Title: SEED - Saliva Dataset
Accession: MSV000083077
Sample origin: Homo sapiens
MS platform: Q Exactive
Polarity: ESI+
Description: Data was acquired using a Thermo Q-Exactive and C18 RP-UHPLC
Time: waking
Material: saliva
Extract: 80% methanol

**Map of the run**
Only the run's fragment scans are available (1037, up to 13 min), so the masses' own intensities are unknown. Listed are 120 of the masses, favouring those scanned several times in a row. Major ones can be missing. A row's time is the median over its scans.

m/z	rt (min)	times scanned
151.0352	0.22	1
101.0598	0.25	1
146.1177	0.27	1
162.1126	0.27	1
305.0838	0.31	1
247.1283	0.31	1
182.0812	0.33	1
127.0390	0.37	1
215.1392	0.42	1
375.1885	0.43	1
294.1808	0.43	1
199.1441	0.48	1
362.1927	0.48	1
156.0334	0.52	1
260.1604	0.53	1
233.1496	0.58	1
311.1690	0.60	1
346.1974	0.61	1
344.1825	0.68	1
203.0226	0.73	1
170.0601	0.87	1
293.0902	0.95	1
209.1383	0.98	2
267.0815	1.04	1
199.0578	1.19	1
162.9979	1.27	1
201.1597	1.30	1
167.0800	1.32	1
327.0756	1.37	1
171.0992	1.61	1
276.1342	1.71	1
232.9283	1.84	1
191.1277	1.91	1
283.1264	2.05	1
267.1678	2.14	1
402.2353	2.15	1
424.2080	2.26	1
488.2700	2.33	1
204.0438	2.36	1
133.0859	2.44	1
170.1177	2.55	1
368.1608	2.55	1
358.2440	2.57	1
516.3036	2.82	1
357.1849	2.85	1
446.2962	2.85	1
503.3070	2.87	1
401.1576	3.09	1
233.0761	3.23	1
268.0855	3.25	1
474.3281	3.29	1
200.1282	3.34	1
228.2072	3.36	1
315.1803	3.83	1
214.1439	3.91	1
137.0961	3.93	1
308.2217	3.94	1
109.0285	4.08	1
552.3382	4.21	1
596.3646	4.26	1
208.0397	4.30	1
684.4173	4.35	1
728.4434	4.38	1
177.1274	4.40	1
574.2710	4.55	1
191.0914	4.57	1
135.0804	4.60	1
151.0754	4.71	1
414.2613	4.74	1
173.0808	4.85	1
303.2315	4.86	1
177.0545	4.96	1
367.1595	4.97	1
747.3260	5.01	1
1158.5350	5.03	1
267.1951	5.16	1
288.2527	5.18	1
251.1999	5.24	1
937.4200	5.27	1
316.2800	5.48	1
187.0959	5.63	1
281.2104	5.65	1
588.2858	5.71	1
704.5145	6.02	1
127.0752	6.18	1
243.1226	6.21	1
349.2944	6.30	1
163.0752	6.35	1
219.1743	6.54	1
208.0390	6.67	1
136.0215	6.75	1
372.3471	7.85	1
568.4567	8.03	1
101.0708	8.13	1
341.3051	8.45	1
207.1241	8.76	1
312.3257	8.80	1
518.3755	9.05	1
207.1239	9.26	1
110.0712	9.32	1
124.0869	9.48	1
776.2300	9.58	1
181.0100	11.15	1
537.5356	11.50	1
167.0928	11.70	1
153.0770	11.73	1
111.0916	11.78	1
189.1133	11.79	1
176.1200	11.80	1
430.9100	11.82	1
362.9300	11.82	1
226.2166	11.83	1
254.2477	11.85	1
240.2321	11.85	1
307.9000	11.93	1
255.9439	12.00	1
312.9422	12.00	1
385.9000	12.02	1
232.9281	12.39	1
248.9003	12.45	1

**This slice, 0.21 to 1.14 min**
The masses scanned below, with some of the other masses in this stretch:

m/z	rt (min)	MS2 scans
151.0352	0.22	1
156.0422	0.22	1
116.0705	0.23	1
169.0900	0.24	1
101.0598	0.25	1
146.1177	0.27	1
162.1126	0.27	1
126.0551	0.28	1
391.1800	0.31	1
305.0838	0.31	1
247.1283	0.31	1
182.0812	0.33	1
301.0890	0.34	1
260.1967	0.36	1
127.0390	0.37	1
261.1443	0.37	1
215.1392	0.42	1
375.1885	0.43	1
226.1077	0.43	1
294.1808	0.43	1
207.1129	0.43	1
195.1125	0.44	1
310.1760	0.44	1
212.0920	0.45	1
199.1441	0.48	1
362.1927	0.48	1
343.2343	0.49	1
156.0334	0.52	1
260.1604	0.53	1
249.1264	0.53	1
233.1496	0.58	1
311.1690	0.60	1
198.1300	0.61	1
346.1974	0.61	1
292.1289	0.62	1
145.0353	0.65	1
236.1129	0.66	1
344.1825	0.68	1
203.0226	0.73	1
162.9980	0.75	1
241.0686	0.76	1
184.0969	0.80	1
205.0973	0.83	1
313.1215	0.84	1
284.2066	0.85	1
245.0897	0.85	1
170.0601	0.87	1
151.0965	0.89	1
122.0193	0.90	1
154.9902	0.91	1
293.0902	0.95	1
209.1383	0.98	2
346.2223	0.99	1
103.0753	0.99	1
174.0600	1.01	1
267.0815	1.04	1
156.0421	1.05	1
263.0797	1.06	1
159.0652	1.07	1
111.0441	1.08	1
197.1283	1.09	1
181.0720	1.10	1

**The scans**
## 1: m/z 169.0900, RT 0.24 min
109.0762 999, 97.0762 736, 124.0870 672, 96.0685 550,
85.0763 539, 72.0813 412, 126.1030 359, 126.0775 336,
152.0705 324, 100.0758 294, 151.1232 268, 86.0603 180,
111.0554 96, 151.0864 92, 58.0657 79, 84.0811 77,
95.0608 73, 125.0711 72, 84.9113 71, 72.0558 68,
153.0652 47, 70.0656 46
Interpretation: Not annotated.

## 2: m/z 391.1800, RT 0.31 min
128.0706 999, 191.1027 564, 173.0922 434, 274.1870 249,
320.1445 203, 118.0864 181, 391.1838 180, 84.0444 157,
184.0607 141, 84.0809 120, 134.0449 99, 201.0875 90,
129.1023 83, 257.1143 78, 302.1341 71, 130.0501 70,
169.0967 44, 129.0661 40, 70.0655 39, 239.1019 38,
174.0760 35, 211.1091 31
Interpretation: [M+H]+ of C15H26N4O8; a weak lead is alanyl-gamma-glutamyl-meso-diaminopimelic acid, CC(N)C(=O)NC(CCC(=O)NC(CCCC(N)C(=O)O)C(=O)O)C(=O)O or something close to it. Estimated probability 0.60. Class: Carboxylic acids and derivatives.
Fragment ions: 84.0444 C4H6NO+; 84.0809 C5H10N+; 118.0864 C5H12NO2+; 128.0706 C6H10NO2+; 129.0661 C5H9N2O2+; 129.1023 C6H13N2O+; 130.0501 C5H8NO3+; 134.0449 C4H8NO4+; 169.0967 C8H13N2O2+; 173.0922 C7H13N2O3+; 184.0607 C8H10NO4+; 191.1027 C7H15N2O4+; 201.0875 C8H13N2O4+; 257.1143 C11H17N2O5+; 302.1341 C12H20N3O6+; 320.1445 C12H22N3O7+; 391.1838 precursor

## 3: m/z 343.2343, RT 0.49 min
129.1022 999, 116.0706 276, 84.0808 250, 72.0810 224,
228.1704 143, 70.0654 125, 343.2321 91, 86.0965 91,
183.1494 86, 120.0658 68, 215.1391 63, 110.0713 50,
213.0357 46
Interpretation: [M+H]+ of C16H30N4O4; a weak lead is Lys-Val-Pro, CC(C)C(NC(=O)C(N)CCCCN)C(=O)N1CCCC1C(=O)O or something close to it. Estimated probability 0.67. Class: Carboxylic acids and derivatives.
Fragment ions: 70.0654 C4H8N+; 72.0810 C4H10N+; 84.0808 C5H10N+; 86.0965 C5H12N+; 110.0713 C5H8N3+; 116.0706 C5H10NO2+; 120.0658 C4H10NO3+; 129.1022 C6H13N2O+; 183.1494 C10H19N2O+; 215.1391 C10H19N2O3+; 228.1704 C11H22N3O2+; 343.2321 precursor

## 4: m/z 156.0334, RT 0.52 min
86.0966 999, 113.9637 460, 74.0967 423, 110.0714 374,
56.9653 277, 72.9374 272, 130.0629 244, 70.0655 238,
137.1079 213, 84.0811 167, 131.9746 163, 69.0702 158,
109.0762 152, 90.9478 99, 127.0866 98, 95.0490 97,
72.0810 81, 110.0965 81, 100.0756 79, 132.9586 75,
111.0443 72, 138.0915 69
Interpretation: Small ions: 95.0490 C6H7O+.

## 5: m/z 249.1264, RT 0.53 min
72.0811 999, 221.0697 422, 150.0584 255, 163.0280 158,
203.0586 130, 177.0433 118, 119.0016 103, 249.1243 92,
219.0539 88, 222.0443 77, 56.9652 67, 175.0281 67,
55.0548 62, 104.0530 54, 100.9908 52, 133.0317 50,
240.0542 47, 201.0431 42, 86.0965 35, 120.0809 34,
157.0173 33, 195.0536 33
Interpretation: [M+H]+ of C10H20N2O3S; a weak lead is met-val, CSCCC(N)C(=O)NC(C(=O)O)C(C)C or something close to it. A better scan would help confirm this. Estimated probability 0.58.
Fragment ions: 55.0548 C4H7+; 72.0811 C4H10N+; 104.0530 C4H10NS+; 133.0317 C5H9O2S+; 150.0584 C5H12NO2S+; 249.1243 precursor

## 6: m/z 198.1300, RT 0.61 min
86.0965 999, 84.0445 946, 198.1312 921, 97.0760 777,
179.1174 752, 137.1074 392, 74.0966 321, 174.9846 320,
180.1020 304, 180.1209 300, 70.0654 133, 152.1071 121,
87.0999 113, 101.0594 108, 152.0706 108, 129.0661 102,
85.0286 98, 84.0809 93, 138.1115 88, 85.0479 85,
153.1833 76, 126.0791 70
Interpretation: Small ions: 86.0965 C5H12N+, 84.0809 C5H10N+, 74.0966 C4H12N+, 70.0654 C4H8N+.

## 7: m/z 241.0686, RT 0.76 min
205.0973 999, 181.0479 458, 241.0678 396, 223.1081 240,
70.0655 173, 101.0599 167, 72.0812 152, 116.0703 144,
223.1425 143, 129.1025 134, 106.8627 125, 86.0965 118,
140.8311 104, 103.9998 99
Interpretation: Mass differences fit C2H4O2 to 181.0479. Small ions: 101.0599 C5H9O2+, 70.0655 C4H8N+.

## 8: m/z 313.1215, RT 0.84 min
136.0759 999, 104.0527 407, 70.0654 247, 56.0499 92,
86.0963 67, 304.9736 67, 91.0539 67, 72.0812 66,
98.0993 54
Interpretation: [M+H]+ of C14H20N2O4S; a weak lead is Tyr-Met, CSCCC(NC(=O)C(N)Cc1ccc(O)cc1)C(=O)O or something close to it. Estimated probability 0.67. Class: Carboxylic acids and derivatives.
Fragment ions: 56.0499 C3H6N+; 70.0654 C4H8N+; 72.0812 C4H10N+; 86.0963 C5H12N+; 91.0539 C7H7+; 104.0527 C4H10NS+; 136.0759 C8H10NO+

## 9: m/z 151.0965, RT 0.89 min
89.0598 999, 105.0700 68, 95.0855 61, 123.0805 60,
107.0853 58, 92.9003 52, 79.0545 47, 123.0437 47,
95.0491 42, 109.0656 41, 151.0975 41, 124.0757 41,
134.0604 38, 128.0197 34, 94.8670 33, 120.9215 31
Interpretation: [M+H]+ of C6H14O4; a weak lead is Triethylene glycol, OCCOCCOCCO or something close to it. Estimated probability 0.52.
Fragment ions: 79.0545 C6H7+; 89.0598 C4H9O2+; 151.0975 precursor
Candidates for C6H14O4 [M+H]+, with the chance of each: Triethylene glycol, OCCOCCOCCO 27%; none of these 73%

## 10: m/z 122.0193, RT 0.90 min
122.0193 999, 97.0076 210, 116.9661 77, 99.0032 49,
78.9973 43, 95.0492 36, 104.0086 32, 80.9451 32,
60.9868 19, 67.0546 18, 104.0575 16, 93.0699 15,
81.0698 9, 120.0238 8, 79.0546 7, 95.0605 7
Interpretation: Mass differences fit H2O to 104.0086.

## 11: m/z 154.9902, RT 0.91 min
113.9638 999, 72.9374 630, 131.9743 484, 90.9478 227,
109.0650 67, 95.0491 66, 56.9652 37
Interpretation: Likely inorganic or metal-containing ion. Estimated probability 0.80.

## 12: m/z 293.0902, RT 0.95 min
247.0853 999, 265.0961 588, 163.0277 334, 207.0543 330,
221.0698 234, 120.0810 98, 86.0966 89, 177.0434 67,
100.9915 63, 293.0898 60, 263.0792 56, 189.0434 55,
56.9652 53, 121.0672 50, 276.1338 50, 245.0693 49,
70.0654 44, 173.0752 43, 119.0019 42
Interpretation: Mass differences fit CO to 265.0961, CH2O2 to 247.0853. Small ions: 120.0810 C8H10N+, 86.0966 C5H12N+.

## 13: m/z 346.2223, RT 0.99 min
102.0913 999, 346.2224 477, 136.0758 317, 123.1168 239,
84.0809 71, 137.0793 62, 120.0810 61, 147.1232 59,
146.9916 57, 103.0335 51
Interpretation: Tentative composition C17H32NO6+. A better scan would help confirm this. Estimated probability 0.87.
Fragment ions: 84.0809 C5H10N+; 102.0913 C5H12NO+; 120.0810 C8H10N+; 123.1168 C9H15+; 136.0758 C8H10NO+; 146.9916 C4H3O6+; 346.2224 precursor

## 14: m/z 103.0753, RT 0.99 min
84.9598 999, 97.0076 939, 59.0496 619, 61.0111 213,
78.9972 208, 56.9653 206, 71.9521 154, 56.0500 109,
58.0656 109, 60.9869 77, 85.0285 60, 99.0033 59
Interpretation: Ion formula C5H11O2+; adduct and structure open. Some main peaks are unassigned, so the spectrum may be mixed.

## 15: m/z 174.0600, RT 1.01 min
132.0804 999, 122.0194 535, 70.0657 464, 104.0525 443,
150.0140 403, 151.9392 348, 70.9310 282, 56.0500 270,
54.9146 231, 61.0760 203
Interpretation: Small ions: 70.0657 C4H8N+, 56.0500 C3H6N+.

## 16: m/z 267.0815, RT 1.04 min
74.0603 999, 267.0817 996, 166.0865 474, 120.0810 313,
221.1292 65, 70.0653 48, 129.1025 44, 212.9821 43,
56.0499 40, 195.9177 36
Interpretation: Small ions: 120.0810 C8H10N+, 74.0603 C3H8NO+.

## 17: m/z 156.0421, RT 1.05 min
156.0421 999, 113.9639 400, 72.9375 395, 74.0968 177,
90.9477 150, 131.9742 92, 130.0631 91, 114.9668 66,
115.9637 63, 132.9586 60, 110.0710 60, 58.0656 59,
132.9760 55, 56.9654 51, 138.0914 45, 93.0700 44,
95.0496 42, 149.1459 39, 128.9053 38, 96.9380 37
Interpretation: Mass differences fit H3PO4 to 58.0656. Small ions: 95.0496 C6H7O+, 58.0656 C3H8N+.

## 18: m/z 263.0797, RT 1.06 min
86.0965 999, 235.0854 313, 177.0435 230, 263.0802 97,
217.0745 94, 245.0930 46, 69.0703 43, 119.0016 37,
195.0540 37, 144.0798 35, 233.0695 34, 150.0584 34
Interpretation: Mass differences fit CO to 235.0854. Small ions: 86.0965 C5H12N+.

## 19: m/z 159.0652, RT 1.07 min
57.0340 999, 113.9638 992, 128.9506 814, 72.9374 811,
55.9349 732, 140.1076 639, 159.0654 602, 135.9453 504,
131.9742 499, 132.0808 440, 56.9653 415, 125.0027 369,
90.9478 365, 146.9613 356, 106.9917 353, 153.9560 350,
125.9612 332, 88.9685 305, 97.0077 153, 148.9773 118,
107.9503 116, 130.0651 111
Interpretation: Tentative composition C7H11O4+. A better scan would help confirm this. Some main peaks are unassigned, so the spectrum may be mixed.

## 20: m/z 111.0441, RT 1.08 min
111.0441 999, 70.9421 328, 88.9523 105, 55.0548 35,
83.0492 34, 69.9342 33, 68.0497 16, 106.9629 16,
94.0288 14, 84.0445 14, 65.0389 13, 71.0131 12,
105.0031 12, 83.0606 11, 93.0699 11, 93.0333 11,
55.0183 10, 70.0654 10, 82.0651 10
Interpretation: Ion C6H7O2+, likely [M+H]+ of C6H6O2; structure open.

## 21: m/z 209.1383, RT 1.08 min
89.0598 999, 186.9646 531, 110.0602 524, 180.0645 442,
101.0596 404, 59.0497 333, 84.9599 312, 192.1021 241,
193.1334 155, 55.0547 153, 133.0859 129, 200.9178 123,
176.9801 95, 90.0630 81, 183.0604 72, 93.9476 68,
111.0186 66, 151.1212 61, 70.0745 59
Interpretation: Ion C9H21O5+, likely [M+H]+ of C9H20O5; structure open. Some main peaks are unassigned, so the spectrum may be mixed.

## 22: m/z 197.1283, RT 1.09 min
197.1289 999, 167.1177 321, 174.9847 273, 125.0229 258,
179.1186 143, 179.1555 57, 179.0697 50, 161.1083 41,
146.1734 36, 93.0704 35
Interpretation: Ion C10H17N2O2+, likely [M+H]+ of C10H16N2O2; structure open.

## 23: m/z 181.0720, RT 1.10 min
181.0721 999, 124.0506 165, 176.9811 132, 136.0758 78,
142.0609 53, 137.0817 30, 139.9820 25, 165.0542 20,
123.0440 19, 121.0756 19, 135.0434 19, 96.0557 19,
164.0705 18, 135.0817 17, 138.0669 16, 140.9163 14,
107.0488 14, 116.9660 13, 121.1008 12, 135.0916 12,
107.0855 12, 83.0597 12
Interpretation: [M+H]+ of C7H8N4O2; best candidate, uncertain: Theophylline, Cn1c(=O)c2[nH]cnc2n(C)c1=O.

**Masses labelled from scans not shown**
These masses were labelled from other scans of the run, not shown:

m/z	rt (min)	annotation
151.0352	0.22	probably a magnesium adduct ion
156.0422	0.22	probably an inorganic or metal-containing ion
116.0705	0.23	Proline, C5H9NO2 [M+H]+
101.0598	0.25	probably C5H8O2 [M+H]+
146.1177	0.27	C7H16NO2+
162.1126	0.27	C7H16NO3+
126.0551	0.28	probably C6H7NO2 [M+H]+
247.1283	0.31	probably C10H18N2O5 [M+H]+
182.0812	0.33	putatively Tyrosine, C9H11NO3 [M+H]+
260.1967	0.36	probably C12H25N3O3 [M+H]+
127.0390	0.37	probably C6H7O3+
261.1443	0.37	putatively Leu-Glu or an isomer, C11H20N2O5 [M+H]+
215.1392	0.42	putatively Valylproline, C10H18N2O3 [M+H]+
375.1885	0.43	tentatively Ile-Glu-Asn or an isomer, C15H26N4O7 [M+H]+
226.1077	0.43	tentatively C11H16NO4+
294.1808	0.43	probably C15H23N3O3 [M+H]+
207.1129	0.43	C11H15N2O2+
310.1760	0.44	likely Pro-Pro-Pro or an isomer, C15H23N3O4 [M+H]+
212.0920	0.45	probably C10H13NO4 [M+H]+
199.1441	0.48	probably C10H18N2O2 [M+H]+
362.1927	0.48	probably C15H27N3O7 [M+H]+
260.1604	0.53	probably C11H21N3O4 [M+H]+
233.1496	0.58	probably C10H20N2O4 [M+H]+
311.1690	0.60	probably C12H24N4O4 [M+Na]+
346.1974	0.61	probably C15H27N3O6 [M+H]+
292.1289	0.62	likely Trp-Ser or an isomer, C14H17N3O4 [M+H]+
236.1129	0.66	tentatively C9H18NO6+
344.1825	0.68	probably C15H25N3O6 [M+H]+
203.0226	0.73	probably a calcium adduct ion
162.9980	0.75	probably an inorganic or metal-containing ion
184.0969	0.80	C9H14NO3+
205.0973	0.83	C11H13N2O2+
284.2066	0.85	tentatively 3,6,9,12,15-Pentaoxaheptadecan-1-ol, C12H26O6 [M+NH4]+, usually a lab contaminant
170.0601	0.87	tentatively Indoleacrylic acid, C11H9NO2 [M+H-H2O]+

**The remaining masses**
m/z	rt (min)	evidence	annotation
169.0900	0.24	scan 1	unknown
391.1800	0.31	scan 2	tentatively alanyl-gamma-glutamyl-meso-diaminopimelic acid or an isomer, C15H26N4O8 [M+H]+
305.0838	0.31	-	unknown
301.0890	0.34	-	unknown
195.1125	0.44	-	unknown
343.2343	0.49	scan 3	tentatively Lys-Val-Pro or an isomer, C16H30N4O4 [M+H]+
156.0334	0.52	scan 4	unknown
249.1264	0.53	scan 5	tentatively met-val or an isomer, C10H20N2O3S [M+H]+
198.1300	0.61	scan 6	unknown
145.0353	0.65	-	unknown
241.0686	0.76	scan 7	unknown
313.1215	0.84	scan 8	tentatively Tyr-Met or an isomer, C14H20N2O4S [M+H]+
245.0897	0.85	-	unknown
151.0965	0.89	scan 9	tentatively Triethylene glycol or an isomer, C6H14O4 [M+H]+, usually a lab contaminant
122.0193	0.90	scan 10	unknown
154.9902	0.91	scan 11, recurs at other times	probably an inorganic or metal-containing ion (perhaps background, or a peak's tail)
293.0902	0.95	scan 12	unknown
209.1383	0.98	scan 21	probably C9H20O5 [M+H]+ (the spectrum may be mixed)
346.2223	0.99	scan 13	tentatively C17H32NO6+
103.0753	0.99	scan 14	probably C5H11O2+ (the spectrum may be mixed)
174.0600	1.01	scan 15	unknown
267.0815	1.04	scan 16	unknown
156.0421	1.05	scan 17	unknown
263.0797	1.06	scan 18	unknown
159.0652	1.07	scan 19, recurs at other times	tentatively C7H11O4+ (the spectrum may be mixed) (perhaps background, or a peak's tail)
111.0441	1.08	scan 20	probably C6H6O2 [M+H]+
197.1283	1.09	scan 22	probably C10H16N2O2 [M+H]+
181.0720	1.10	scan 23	tentatively Theophylline, C7H8N4O2 [M+H]+